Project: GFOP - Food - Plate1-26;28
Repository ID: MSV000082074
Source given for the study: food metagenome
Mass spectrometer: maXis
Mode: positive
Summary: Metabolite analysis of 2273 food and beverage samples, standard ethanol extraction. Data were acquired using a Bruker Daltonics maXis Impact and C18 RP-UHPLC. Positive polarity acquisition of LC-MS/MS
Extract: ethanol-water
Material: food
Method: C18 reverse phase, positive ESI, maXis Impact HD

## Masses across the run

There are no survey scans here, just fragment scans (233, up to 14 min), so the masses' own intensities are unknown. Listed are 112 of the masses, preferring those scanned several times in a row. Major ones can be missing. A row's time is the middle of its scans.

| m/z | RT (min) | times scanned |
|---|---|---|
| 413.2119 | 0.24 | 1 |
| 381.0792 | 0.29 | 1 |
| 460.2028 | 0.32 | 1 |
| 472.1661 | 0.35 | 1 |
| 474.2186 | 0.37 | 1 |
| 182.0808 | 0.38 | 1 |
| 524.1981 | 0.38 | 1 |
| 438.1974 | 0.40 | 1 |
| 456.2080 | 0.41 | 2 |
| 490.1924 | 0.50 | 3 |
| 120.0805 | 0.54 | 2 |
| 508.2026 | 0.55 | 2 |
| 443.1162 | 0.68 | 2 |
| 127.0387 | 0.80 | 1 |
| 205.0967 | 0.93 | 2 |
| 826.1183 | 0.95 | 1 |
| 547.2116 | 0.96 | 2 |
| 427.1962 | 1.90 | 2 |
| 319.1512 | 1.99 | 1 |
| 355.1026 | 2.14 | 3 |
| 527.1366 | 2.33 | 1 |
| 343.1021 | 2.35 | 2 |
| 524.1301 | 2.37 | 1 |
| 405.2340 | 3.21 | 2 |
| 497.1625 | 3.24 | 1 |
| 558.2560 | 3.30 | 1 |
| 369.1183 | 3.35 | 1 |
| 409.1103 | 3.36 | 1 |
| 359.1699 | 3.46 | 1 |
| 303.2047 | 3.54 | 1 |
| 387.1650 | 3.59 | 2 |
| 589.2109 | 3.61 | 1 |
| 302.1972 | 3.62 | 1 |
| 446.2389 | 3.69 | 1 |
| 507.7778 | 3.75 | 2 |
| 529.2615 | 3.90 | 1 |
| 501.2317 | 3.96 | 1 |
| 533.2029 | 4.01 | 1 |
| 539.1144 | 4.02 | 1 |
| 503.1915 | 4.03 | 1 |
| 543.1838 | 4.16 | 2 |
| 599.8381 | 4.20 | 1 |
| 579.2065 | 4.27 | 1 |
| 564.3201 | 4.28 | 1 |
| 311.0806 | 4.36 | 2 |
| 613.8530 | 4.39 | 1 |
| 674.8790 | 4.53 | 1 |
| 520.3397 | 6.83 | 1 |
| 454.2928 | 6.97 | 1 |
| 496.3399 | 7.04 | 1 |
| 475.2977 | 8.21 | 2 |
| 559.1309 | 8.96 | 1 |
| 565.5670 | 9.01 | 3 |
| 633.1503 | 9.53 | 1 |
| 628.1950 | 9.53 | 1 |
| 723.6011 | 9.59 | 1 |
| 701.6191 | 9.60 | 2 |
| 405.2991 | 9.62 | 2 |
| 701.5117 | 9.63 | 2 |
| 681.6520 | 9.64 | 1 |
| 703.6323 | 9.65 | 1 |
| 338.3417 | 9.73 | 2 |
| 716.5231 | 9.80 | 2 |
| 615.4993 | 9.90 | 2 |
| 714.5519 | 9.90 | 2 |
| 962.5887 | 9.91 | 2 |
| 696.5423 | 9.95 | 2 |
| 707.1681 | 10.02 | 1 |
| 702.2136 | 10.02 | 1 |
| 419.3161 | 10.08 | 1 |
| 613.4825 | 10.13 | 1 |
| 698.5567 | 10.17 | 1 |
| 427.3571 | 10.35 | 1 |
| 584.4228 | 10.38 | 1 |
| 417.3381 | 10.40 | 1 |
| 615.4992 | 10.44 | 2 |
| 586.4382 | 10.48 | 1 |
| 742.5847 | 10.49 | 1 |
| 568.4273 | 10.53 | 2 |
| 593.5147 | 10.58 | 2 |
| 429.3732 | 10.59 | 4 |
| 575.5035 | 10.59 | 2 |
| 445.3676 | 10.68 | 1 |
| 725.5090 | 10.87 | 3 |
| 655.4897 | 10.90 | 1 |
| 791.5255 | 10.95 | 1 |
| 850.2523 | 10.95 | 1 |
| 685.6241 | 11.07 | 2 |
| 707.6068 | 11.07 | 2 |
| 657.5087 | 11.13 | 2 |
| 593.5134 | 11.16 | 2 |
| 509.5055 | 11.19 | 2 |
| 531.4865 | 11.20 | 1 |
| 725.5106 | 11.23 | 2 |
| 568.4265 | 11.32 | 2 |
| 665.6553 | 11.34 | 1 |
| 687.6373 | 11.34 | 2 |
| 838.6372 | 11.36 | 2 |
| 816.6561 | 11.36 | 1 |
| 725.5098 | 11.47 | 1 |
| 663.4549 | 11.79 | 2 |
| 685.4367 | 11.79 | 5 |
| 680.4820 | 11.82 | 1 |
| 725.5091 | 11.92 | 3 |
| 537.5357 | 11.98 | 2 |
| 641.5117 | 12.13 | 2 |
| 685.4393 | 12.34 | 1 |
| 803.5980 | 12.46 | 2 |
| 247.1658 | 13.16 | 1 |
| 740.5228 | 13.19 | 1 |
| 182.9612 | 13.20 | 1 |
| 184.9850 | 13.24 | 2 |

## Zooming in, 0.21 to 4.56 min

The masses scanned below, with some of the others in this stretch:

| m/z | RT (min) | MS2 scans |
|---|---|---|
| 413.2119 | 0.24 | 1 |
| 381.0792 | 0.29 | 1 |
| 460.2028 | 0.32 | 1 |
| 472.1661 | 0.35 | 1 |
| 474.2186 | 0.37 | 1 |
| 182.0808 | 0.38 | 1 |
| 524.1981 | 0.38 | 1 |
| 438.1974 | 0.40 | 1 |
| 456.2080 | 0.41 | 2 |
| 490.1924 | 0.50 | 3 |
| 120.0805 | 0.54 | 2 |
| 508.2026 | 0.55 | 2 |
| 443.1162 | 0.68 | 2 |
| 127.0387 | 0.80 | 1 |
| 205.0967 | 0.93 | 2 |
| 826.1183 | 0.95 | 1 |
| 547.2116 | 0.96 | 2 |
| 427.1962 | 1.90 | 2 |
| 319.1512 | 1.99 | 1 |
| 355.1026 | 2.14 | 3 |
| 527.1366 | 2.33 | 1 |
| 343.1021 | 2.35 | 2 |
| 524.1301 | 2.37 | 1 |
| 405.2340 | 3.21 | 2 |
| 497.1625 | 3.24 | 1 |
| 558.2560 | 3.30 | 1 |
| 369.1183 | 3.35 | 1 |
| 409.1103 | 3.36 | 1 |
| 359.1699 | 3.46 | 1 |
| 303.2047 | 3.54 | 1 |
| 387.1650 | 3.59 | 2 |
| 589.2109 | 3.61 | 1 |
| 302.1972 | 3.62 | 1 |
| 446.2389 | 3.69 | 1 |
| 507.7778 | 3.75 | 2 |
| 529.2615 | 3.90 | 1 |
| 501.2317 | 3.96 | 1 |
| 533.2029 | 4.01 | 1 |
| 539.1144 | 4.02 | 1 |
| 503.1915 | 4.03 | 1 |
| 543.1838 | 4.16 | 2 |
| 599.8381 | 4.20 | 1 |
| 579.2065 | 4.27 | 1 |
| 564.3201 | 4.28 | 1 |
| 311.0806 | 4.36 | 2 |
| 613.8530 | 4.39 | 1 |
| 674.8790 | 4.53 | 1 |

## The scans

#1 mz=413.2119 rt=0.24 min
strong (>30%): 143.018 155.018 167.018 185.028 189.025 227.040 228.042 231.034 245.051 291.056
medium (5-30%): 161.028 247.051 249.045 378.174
C16H33N2O10+; most likely C16H32N2O10 as [M+H]+. No structure assigned. A better scan would help confirm this. Estimated probability 0.81.
Assigned peaks: 378.174 = C16H28NO9+ loss of H2O + NH3; 245.051 = C6H13O10+; 227.040 = C6H11O9+; 185.028 = C4H9O8+; 167.018 = C4H7O7+

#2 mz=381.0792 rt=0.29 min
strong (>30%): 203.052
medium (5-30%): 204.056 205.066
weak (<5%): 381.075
The ion is C15H18NaO10+. A better scan would help confirm this. Estimated probability 0.92.
Assigned peaks: 381.075 = C15H18NaO10+ precursor; 203.052 = C6H12NaO6+

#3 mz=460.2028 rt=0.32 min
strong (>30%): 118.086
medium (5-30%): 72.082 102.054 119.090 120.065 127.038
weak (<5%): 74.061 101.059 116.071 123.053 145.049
Low-mass fragments fit 120.065 C4H10NO3+, 118.086 C5H12NO2+, 102.054 C4H8NO2+. Ranked ion formulas (unconfirmed): C17H34NO13+, score 0.64.

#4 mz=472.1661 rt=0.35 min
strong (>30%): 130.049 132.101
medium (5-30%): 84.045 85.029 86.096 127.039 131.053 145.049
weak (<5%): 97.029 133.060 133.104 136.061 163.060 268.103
Ion formula probably C17H30NO14+. Estimated probability 0.70.
Assigned peaks: 163.060 = C6H11O5+; 145.049 = C6H9O4+; 132.101 = C6H14NO2+; 130.049 = C5H8NO3+; 127.039 = C6H7O3+; 86.096 = C5H12N+; 85.029 = C4H5O2+; 84.045 = C4H6NO+

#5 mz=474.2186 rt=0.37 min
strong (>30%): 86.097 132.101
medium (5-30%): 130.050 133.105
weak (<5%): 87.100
Ion formula probably C18H36NO13+. This ion alone may not settle the call. Estimated probability 0.81.
Assigned peaks: 132.101 = C6H14NO2+; 130.050 = C5H8NO3+; 86.097 = C5H12N+

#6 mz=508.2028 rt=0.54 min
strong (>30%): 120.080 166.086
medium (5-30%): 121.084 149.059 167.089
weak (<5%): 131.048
Ion formula probably C21H34NO13+. This ion alone may not settle the call. Estimated probability 0.71.
Assigned peaks: 166.086 = C9H12NO2+; 149.059 = C9H9O2+; 120.080 = C8H10N+

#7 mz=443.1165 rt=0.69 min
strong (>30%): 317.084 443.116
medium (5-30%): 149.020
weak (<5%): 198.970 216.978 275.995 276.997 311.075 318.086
Likely Cc1occc(=O)c1OC1OC(COC2OCC(O)(CO)C2O)C(O)C(O)C1O or a close isomer (C17H24O12, [M+Na]+). Estimated probability 0.81.
Assigned peaks: 443.116 = C17H24NaO12+ precursor; 149.020 = C6H6NaO3+
Possible structures for C17H24O12 [M+Na]+ (probability): Cc1occc(=O)c1OC1OC(COC2OCC(O)(CO)C2O)C(O)C(O)C1O 13%; Cc1occc(=O)c1OC1OC(COC2OCC(O)C(O)C2O)C(O)C(O)C1O 12%; something else 75%

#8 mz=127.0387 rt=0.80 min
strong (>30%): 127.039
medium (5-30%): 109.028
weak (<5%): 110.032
The ion is C6H7O3+. A better scan would help confirm this. Estimated probability 0.96.
Assigned peaks: 127.039 = C6H7O3+ precursor; 109.028 = C6H5O2+ loss of H2O

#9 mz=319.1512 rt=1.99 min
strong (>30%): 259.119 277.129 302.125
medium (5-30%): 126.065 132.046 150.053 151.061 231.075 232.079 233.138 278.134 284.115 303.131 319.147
Ion formula probably C14H19N6O3+. Estimated probability 0.77.
Assigned peaks: 302.125 = C14H16N5O3+ loss of NH3; 284.115 = C14H14N5O2+ loss of H2O + NH3; 277.129 = C13H17N4O3+ loss of CH2N2; 259.119 = C13H15N4O2+ loss of CH4N2O; 233.138 = C12H17N4O+ loss of C2H2N2O2; 231.075 = C12H11N2O3+ loss of C2H8N4; 151.061 = C6H7N4O+

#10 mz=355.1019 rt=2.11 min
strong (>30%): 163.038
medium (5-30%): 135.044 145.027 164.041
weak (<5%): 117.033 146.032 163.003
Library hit: Chlorogenic Acid; C16H18O9; [M+H]+; O=C(C=Cc1ccc(O)c(O)c1)OC1CC(O)(C(=O)O)CC(O)C1O. Could also be Cryptochlorogenic acid (O=C(C=Cc1ccc(O)c(O)c1)OC1C(O)CC(O)(C(=O)O)CC1O).
Assigned peaks: 163.038 = C9H7O3+; 145.027 = C9H5O2+; 135.044 = C8H7O2+; 117.033 = C8H5O+

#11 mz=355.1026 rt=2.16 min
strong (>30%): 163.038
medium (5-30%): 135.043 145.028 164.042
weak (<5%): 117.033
Chlorogenic Acid, C16H18O9, [M+H]+, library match (level 2). SMILES Oc1cc(C=CC(=O)OC2CC(O)(C(=O)O)CC(O)C2O)ccc1O Alternative with the same formula: Cryptochlorogenic acid (O=C(C=Cc1ccc(O)c(O)c1)OC1C(O)CC(O)(C(=O)O)CC1O).
Assigned peaks: 163.038 = C9H7O3+; 145.028 = C9H5O2+; 135.043 = C8H7O2+; 117.033 = C8H5O+

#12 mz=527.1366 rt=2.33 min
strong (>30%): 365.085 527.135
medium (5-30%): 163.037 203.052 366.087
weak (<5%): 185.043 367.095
Tentatively 6-Caffeoylsucrose, O=C(C=Cc1ccc(O)c(O)c1)OCC1OC(OC2(CO)OC(CO)C(O)C2O)C(O)C(O)C1O or a related isomer (C21H28O14, [M+Na]+). Estimated probability 0.52.
Assigned peaks: 527.135 = C21H28NaO14+ precursor; 203.052 = C6H12NaO6+; 163.037 = C7H8NaO3+
Possible structures for C21H28O14 [M+Na]+ (probability): 6-Caffeoylsucrose, O=C(C=Cc1ccc(O)c(O)c1)OCC1OC(OC2(CO)OC(CO)C(O)C2O)C(O)C(O)C1O 18%; O=C(C=Cc1ccc(O)c(O)c1)OC1C(CO)OC(OC2(CO)OC(CO)C(O)C2O)C(O)C1O 11%; something else 71%

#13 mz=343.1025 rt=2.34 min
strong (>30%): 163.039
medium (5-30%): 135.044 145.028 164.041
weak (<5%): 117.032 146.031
Likely Caffeic acid hexoside, O=C(C=Cc1ccc(O)c(O)c1)OC1OC(CO)C(O)C(O)C1O or a close isomer (C15H18O9, [M+H]+). Estimated probability 0.80.
Assigned peaks: 163.039 = C9H7O3+; 145.028 = C9H5O2+; 135.044 = C8H7O2+
Possible structures for C15H18O9 [M+H]+ (probability): Caffeic acid hexoside, O=C(C=Cc1ccc(O)c(O)c1)OC1OC(CO)C(O)C(O)C1O 30%; Caffeic acid 3-glucoside, O=C(O)C=Cc1ccc(O)c(OC2OC(CO)C(O)C(O)C2O)c1 4%; something else 66%

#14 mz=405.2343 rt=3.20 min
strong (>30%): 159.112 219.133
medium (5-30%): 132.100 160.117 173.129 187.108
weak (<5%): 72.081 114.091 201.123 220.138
C17H33N4O7+; most likely C17H32N4O7 as [M+H]+. No structure assigned. Estimated probability 0.99.
Assigned peaks: 219.133 = C9H19N2O4+; 187.108 = C8H15N2O3+; 159.112 = C7H15N2O2+; 114.091 = C6H12NO+
Possible structures for C17H32N4O7 [M+H]+ (probability): CC(C)CC(NC(=O)C(CO)NC(=O)C(NC(=O)C(N)CO)C(C)C)C(=O)O (in silico) 16%; CCC(C)C(NC(=O)C(CO)NC(=O)C(NC(=O)C(N)CO)C(C)C)C(=O)O (in silico) 6%; something else 78%

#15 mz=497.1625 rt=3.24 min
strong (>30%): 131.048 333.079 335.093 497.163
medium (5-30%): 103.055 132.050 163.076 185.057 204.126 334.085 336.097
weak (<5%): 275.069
C21H30NaO12+; most likely C21H30O12 as [M+Na]+. No structure assigned. Estimated probability 0.99. Likely class: Fatty Acyls.
Assigned peaks: 497.163 = C21H30NaO12+ precursor; 335.093 = C11H20NaO10+; 333.079 = C11H18NaO10+; 185.057 = C10H10NaO2+; 103.055 = C8H7+
Possible structures for C21H30O12 [M+Na]+ (probability): COc1cc(C=CCOC2OC(COC3OCC(O)(CO)C3O)C(O)C(O)C2O)ccc1O 14%; something else 86%

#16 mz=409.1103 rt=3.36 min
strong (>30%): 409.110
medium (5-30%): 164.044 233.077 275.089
Ion formula probably C17H22NaO10+. Estimated probability 0.90.
Assigned peaks: 409.110 = C17H22NaO10+ precursor; 275.089 = C13H16NaO5+; 233.077 = C11H14NaO4+

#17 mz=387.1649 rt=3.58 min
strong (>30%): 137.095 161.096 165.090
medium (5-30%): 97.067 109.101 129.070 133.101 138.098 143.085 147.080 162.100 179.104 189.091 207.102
The ion is C18H27O9+. Estimated probability 1.00.
Assigned peaks: 207.102 = C12H15O3+; 189.091 = C12H13O2+; 165.090 = C10H13O2+; 161.096 = C11H13O+; 147.080 = C10H11O+; 143.085 = C11H11+; 137.095 = C9H13O+; 133.101 = C10H13+; 129.070 = C10H9+; 109.101 = C8H13+

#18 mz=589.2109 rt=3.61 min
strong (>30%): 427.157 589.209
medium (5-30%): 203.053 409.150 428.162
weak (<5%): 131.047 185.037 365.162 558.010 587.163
C24H38NaO15+; most likely C24H38O15 as [M+Na]+. No structure assigned. Estimated probability 0.77.
Assigned peaks: 589.209 = C24H38NaO15+ precursor; 427.157 = C18H28NaO10+; 203.053 = C6H12NaO6+
Possible structures for C24H38O15 [M+Na]+ (probability): CC(=CC=CCC(C)C(O)CC(=O)O)C(=O)OCC1OC(OC2(CO)OC(CO)C(O)C2O)C(O)C(O)C1O 14%; something else 86%

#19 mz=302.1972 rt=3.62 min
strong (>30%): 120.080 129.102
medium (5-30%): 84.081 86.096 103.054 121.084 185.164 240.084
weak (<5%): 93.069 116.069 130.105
Ion formula probably C15H28NO5+. A better scan would help confirm this. Estimated probability 0.53.
Assigned peaks: 120.080 = C8H10N+; 103.054 = C8H7+; 93.069 = C7H9+; 86.096 = C5H12N+; 84.081 = C5H10N+

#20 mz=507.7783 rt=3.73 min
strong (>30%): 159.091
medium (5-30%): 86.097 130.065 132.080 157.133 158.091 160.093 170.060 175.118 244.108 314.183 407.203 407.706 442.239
Low-mass fragments fit 159.091 C10H11N2+, 158.091 C6H12N3O2+, 132.080 C9H10N+, 130.065 C9H8N+, 86.097 C5H12N+. Commonly read as 159.091 (tryptophan immonium), though other structures fit.

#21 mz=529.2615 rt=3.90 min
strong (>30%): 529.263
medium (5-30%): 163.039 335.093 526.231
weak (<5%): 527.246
Ion formula probably C24H42NaO11+. Estimated probability 0.77.
Assigned peaks: 529.263 = C24H42NaO11+ precursor; 335.093 = C11H20NaO10+; 163.039 = C9H7O3+

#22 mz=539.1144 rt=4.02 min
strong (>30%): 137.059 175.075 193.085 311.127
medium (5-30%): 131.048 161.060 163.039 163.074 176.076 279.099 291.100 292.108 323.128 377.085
Likely Isochlorogenic acid A, O=C(C=Cc1ccc(O)c(O)c1)OC1CC(O)(C(=O)O)CC(OC(=O)C=Cc2ccc(O)c(O)c2)C1O or a close isomer (C25H24O12, [M+Na]+). A better scan would help confirm this. Estimated probability 0.84.
Assigned peaks: 323.128 = C20H19O4+; 311.127 = C19H19O4+; 292.108 = C19H16O3+•; 279.099 = C16H16NaO3+; 193.085 = C11H13O3+; 175.075 = C11H11O2+; 163.074 = C8H12NaO2+; 163.039 = C9H7O3+; 161.060 = C10H9O2+; 137.059 = C8H9O2+; 131.048 = C9H7O+
Possible structures for C25H24O12 [M+Na]+ (probability): Isochlorogenic acid A, O=C(C=Cc1ccc(O)c(O)c1)OC1CC(O)(C(=O)O)CC(OC(=O)C=Cc2ccc(O)c(O)c2)C1O 23%; O=C(C=Cc1ccc(O)c(O)c1)OC1CC(OC(=O)C=Cc2ccc(O)c(O)c2)C(O)C(O)(C(=O)O)C1 10%; 1,4-Dicaffeoylquinic acid, O=C(C=Cc1ccc(O)c(O)c1)OC1C(O)CC(OC(=O)C=Cc2ccc(O)c(O)c2)(C(=O)O)CC1O 7%; O=C(C=Cc1ccc(O)c(O)c1)OC1CCC(OC(=O)C=Cc2ccc(O)c(O)c2)(C(=O)O)C(O)C1O 5%; O=C(C=Cc1ccc(O)c(O)c1)OC1CC(O)(C(=O)O)CC(O)C1OC(=O)C=Cc1cccc(O)c1O 4%; something else 51%

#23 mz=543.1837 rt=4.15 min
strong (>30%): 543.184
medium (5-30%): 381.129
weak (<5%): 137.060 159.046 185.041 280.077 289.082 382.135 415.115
C26H32NaO11+; most likely C26H32O11 as [M+Na]+. No structure assigned. Estimated probability 0.76.
Assigned peaks: 543.184 = C26H32NaO11+ precursor; 381.129 = C20H22NaO6+; 289.082 = C17H14NaO3+; 185.041 = C6H10NaO5+; 137.060 = C8H9O2+
Possible structures for C26H32O11 [M+Na]+ (probability): Matairesinoside, COc1cc(CC2COC(=O)C2Cc2ccc(OC3OC(CO)C(O)C(O)C3O)c(OC)c2)ccc1O 20%; Styraxlignolide d, COc1cc(CC2C(=O)OCC2Cc2ccc(OC3OC(CO)C(O)C(O)C3O)c(OC)c2)ccc1O 6%; something else 74%

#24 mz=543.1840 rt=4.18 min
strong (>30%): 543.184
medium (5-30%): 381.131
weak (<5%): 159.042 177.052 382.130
The ion is C26H32NaO11+. Estimated probability 0.98.
Assigned peaks: 543.184 = C26H32NaO11+ precursor; 381.131 = C20H22NaO6+; 177.052 = C8H10NaO3+; 159.042 = C8H8NaO2+

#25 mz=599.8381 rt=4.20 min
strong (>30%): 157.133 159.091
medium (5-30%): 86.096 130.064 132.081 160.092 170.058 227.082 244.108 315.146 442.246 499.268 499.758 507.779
Low-mass fragments fit 159.091 C10H11N2+, 132.081 C9H10N+, 130.064 C9H8N+, 86.096 C5H12N+. Commonly read as 159.091 (tryptophan immonium), though other structures fit.

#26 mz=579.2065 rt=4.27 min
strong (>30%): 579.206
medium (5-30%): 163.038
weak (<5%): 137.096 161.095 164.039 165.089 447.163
Ion formula probably C28H35O13+. Estimated probability 0.66.
Assigned peaks: 579.206 = C28H35O13+ precursor; 447.163 = C23H27O9+; 163.038 = C9H7O3+; 137.096 = C9H13O+

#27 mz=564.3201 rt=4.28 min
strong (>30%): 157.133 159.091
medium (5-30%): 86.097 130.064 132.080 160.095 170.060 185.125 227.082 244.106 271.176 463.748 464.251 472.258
Low-mass fragments fit 159.091 C10H11N2+, 132.080 C9H10N+, 86.097 C5H12N+. Commonly read as 159.091 (tryptophan immonium), though other structures fit.

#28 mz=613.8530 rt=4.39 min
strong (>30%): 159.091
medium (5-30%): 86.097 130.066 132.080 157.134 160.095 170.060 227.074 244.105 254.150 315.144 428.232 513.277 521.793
Low-mass fragments fit 159.091 C10H11N2+, 132.080 C9H10N+, 130.066 C9H8N+, 86.097 C5H12N+. Commonly read as 159.091 (tryptophan immonium), though other structures fit.

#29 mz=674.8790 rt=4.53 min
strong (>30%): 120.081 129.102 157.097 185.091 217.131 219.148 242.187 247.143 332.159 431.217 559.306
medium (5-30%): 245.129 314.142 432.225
Low-mass fragments fit 129.102 C6H13N2O+, 120.081 C8H10N+. Commonly read as 120.081 (phenylalanine immonium), though other structures fit.

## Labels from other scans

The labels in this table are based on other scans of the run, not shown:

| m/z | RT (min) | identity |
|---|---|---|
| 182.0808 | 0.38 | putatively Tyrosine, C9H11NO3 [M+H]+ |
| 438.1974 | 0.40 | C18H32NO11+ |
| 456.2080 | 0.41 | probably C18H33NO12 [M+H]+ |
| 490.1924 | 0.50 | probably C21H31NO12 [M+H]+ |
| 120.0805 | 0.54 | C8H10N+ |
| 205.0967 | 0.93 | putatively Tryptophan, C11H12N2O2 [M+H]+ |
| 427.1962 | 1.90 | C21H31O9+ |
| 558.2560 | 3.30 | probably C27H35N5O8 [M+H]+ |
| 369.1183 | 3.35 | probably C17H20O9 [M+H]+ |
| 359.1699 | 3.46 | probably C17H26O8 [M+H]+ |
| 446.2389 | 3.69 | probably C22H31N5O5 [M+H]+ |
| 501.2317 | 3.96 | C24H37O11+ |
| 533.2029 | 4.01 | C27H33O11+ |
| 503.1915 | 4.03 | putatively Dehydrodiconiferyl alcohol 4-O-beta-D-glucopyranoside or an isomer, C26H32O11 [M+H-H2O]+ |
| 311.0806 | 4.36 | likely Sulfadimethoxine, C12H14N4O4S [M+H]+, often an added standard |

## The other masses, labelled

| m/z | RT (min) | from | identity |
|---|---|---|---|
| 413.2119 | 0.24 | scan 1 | probably C16H32N2O10 [M+H]+ |
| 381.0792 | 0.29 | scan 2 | probably C15H18NaO10+ |
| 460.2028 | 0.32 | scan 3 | unknown |
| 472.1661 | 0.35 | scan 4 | tentatively C17H30NO14+ |
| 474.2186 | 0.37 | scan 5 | tentatively C18H36NO13+ |
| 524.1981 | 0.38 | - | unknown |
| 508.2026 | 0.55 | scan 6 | tentatively C21H34NO13+ |
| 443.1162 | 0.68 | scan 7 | likely Cc1occc(=O)c1OC1OC(COC2OCC(O)(CO)C2O)C(O)C(O)C1O or an isomer, C17H24O12 [M+Na]+ |
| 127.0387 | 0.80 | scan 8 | probably C6H7O3+ |
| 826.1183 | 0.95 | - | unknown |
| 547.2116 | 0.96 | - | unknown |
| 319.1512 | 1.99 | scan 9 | tentatively C14H19N6O3+ |
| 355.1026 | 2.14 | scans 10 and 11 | putatively Chlorogenic Acid or an isomer, C16H18O9 [M+H]+ |
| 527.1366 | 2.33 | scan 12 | tentatively 6-Caffeoylsucrose or an isomer, C21H28O14 [M+Na]+ |
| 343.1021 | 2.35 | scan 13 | likely Caffeic acid hexoside or an isomer, C15H18O9 [M+H]+ |
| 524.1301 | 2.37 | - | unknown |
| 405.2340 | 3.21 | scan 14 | probably C17H32N4O7 [M+H]+ |
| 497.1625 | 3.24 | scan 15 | probably C21H30O12 [M+Na]+ |
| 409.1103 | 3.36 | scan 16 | tentatively C17H22NaO10+ |
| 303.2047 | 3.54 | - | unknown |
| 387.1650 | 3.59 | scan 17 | C18H27O9+ |
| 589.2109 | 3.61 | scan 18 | probably C24H38O15 [M+Na]+ |
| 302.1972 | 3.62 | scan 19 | tentatively C15H28NO5+ |
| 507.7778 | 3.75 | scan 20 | unknown |
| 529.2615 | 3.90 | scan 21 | tentatively C24H42NaO11+ |
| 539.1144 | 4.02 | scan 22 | likely Isochlorogenic acid A or an isomer, C25H24O12 [M+Na]+ |
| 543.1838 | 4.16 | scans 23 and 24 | probably C26H32O11 [M+Na]+ |
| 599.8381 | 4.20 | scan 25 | unknown |
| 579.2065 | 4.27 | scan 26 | tentatively C28H35O13+ |
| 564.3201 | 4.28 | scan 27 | unknown |
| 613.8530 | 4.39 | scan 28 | unknown |
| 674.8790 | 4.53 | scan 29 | unknown |